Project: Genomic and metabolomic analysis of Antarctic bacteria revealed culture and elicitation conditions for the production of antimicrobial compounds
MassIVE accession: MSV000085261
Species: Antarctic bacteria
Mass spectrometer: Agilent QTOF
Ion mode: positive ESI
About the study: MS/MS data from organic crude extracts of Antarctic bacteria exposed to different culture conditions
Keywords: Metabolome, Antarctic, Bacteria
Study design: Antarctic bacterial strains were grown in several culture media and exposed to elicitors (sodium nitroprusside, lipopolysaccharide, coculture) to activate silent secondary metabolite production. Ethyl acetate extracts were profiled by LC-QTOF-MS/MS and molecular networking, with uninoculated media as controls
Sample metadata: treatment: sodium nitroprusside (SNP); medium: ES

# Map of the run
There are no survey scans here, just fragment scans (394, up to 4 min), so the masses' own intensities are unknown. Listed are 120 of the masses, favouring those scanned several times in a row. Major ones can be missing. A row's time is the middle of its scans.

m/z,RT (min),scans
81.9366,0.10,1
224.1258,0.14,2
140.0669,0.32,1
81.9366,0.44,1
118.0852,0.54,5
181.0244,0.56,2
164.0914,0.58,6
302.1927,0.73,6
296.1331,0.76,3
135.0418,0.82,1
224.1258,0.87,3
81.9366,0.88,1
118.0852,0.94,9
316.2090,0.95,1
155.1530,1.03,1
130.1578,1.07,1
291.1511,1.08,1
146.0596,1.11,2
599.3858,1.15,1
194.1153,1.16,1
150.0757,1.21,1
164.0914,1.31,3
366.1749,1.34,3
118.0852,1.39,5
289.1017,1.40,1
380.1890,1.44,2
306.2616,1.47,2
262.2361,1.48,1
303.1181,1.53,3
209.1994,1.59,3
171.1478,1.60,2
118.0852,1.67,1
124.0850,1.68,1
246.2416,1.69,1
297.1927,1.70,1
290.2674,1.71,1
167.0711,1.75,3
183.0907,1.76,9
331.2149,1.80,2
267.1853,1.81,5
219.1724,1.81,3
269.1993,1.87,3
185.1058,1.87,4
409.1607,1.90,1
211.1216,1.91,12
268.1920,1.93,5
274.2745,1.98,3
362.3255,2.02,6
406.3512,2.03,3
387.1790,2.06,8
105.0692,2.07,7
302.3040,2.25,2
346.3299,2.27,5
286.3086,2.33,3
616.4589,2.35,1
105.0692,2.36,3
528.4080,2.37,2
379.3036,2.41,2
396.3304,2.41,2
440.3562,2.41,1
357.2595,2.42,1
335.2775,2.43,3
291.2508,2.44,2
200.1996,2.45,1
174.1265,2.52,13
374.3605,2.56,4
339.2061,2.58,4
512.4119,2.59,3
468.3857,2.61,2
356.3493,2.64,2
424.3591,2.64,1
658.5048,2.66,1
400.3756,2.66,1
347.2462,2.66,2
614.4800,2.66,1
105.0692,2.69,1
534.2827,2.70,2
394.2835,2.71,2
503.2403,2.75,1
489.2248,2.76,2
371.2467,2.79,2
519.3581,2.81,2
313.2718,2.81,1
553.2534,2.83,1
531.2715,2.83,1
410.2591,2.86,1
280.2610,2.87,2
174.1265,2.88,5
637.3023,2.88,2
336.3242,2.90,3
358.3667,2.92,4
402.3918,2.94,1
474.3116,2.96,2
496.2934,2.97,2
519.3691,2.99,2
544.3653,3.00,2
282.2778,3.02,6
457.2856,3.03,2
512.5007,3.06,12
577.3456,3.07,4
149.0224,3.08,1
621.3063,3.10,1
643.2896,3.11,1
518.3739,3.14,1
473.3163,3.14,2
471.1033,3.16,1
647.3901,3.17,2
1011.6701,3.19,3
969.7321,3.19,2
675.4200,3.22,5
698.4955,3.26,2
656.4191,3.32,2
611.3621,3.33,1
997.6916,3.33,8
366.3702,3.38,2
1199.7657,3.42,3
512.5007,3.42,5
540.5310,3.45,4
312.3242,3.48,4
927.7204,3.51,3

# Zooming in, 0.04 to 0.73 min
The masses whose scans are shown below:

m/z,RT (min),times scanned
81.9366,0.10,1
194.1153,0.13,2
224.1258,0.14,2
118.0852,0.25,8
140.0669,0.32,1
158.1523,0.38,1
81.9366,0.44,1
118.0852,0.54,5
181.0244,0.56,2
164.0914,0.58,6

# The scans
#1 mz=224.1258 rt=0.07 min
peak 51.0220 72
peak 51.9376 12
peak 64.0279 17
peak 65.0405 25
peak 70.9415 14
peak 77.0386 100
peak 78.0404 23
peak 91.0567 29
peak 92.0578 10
The ion is C12H18NO3+. This scan alone may not settle the call.
Peak assignments:
51.0220: C4H3+
77.0386: C6H5+

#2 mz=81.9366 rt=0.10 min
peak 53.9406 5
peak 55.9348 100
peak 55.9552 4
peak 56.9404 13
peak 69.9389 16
Likely inorganic or metal-containing ion.

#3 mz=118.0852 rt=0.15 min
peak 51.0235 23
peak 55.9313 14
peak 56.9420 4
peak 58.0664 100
Best ion formula, uncertain: C5H12NO2+.
Peak assignments:
51.0235: C4H3+
58.0664: C3H8N+

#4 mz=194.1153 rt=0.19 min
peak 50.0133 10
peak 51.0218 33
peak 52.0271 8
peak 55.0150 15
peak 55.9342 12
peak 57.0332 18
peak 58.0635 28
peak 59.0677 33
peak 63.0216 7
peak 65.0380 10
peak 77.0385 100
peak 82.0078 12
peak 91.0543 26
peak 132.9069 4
The ion is C11H16NO2+. This scan alone may not settle the call.
Peak assignments:
51.0218: C4H3+
57.0332: C3H5O+
58.0635: C3H8N+
63.0216: C5H3+
65.0380: C5H5+
77.0385: C6H5+
91.0543: C7H7+

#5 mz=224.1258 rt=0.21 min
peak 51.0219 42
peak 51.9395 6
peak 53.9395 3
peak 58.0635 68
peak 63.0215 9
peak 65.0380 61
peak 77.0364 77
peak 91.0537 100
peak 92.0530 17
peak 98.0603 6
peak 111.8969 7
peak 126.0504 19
The ion is C12H18NO3+. This scan alone may not settle the call.
Peak assignments:
51.0219: C4H3+
58.0635: C3H8N+
63.0215: C5H3+
65.0380: C5H5+
91.0537: C7H7+
98.0603: C5H8NO+

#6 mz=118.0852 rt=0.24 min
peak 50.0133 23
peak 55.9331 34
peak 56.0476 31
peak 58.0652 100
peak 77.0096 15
The ion is C5H12NO2+. This scan alone may not settle the call. Some main peaks are unassigned, so the spectrum may be mixed.

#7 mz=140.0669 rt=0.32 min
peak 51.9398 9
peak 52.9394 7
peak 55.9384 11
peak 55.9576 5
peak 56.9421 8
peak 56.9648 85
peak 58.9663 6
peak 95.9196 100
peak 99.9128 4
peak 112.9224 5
Best ion formula, uncertain: C5H11NNaO2+. This ion alone may not settle the call. Some main peaks are unassigned, so the spectrum may be mixed.

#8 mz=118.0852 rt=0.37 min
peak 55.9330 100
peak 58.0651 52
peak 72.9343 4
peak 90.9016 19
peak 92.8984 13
Best ion formula, uncertain: C5H12NO2+. Some main peaks are unassigned, so the spectrum may be mixed.

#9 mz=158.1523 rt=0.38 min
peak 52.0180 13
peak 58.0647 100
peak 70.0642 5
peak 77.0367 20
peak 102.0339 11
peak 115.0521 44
Best ion formula, uncertain: C9H20NO+. This scan alone may not settle the call.
Peak assignments:
58.0647: C3H8N+
70.0642: C4H8N+

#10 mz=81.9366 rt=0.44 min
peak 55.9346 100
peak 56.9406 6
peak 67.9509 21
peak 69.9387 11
Likely inorganic or metal-containing ion.

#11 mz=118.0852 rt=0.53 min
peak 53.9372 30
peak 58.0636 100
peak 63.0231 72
The ion is C5H12NO2+.

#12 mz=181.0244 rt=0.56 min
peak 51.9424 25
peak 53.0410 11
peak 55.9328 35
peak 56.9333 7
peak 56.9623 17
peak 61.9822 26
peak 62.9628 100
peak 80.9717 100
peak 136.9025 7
Likely inorganic or metal-containing ion.

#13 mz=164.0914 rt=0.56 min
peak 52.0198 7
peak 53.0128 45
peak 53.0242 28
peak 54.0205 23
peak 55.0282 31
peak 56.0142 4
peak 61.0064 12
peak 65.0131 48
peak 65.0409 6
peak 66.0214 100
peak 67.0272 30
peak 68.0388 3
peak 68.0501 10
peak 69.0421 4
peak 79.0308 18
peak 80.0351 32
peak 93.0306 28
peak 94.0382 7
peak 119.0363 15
[M+H]+ of C7H9N5, probably 6-dimethylaminopurine, CN(C)c1ncnc2nc[nH]c12.
Ranked candidates for C7H9N5 [M+H]+:
6-dimethylaminopurine, CN(C)c1ncnc2nc[nH]c12, p=86%
none of these, p=14%
Peak assignments:
53.0128: C2HN2+
55.0282: C2H3N2+
65.0131: C3HN2+
68.0501: C4H6N+
94.0382: C4H4N3+
119.0363: C5H3N4+

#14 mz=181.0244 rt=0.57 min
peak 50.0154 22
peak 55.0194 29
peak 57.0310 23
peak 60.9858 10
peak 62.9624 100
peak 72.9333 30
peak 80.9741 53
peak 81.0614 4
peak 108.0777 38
Best ion formula, uncertain: C5H10O5P+. This scan alone may not settle the call.
Peak assignments:
80.9741: H2O3P+

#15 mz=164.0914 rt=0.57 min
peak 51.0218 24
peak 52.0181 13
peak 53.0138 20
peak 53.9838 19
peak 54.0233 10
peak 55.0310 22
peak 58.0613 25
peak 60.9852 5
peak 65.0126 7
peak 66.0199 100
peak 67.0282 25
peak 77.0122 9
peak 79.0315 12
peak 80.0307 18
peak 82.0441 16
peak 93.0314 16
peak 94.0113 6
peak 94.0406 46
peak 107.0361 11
Likely formula C7H9N5 ([M+H]+, ion C7H10N5+).
Ranked candidates:
6-dimethylaminopurine, CN(C)c1ncnc2nc[nH]c12 as [M+H]+, p=39%
3-ethyl-[1,2,4]triazolo[4,3-b]pyridazin-8-amine, CCc1nnc2c(N)ccnn12 as [M+H]+, p=5%
3,9-dimethyladenine, Cn1cnc2c(N)nc[n+](C)c21 as [M]+, p=4%
none of these, p=52%
Peak assignments:
51.0218: C4H3+
52.0181: C3H2N+
53.0138: C2HN2+
65.0126: C3HN2+
67.0282: C3H3N2+
77.0122: C4HN2+
94.0406: C4H4N3+
107.0361: C4H3N4+

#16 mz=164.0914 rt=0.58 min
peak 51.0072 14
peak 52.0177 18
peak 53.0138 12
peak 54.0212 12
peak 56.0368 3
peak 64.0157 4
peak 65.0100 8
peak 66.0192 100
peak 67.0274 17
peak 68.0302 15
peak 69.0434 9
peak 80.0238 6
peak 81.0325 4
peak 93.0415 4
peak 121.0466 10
The ion is C7H10N5+. This scan alone may not settle the call. Some main peaks are unassigned, so the spectrum may be mixed.

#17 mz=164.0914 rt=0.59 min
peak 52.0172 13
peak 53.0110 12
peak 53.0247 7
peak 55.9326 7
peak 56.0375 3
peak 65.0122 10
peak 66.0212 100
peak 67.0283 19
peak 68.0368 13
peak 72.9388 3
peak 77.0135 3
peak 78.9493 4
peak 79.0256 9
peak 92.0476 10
[M+H]+ of C7H9N5, probably 6-dimethylaminopurine, CN(C)c1ncnc2nc[nH]c12.
Ranked candidates for C7H9N5 [M+H]+:
6-dimethylaminopurine, CN(C)c1ncnc2nc[nH]c12, p=85%
none of these, p=15%
Peak assignments:
52.0172: C3H2N+
65.0122: C3HN2+
67.0283: C3H3N2+

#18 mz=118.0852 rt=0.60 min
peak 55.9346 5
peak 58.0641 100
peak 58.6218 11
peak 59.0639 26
The ion is C5H12NO2+.
Peak assignments:
58.0641: C3H8N+

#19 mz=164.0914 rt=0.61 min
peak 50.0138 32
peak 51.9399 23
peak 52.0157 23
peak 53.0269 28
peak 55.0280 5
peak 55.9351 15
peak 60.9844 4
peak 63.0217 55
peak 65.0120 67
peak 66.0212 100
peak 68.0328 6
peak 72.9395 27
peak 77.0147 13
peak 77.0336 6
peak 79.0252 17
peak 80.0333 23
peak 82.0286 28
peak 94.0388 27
[M+H]+ of C7H9N5, probably 6-dimethylaminopurine, CN(C)c1ncnc2nc[nH]c12. This scan alone may not settle the call.
Ranked candidates for C7H9N5 [M+H]+:
6-dimethylaminopurine, CN(C)c1ncnc2nc[nH]c12, p=82%
none of these, p=18%
Peak assignments:
55.0280: C2H3N2+
65.0120: C3HN2+
77.0147: C4HN2+
94.0388: C4H4N3+

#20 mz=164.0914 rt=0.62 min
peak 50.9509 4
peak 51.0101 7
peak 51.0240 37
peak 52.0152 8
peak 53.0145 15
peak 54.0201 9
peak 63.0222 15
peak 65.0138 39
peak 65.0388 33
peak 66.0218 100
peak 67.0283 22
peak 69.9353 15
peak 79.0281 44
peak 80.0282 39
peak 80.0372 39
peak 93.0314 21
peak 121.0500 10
[M+H]+ of C7H9N5, probably 6-dimethylaminopurine, CN(C)c1ncnc2nc[nH]c12.
Ranked candidates for C7H9N5 [M+H]+:
6-dimethylaminopurine, CN(C)c1ncnc2nc[nH]c12, p=82%
none of these, p=18%
Peak assignments:
51.0240: C4H3+
53.0145: C2HN2+
65.0138: C3HN2+
67.0283: C3H3N2+
79.0281: C4H3N2+
121.0500: C5H5N4+

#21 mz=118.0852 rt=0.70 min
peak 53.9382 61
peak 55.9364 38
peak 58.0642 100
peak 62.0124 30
Best ion formula, uncertain: C5H12NO2+. Some main peaks are unassigned, so the spectrum may be mixed.

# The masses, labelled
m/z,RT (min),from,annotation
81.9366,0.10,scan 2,probably an inorganic or metal-containing ion
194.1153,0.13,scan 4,probably C11H16NO2+
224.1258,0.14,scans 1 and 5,probably C12H18NO3+
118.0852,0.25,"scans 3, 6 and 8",tentatively C5H12NO2+
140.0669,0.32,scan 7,tentatively C5H11NNaO2+ (the spectrum may be mixed)
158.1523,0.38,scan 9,tentatively C9H20NO+
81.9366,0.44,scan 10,probably an inorganic or metal-containing ion
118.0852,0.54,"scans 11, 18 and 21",probably C5H12NO2+
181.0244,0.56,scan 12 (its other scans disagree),probably an inorganic or metal-containing ion
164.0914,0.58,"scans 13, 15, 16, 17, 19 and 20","likely 6-dimethylaminopurine, C7H9N5 [M+H]+"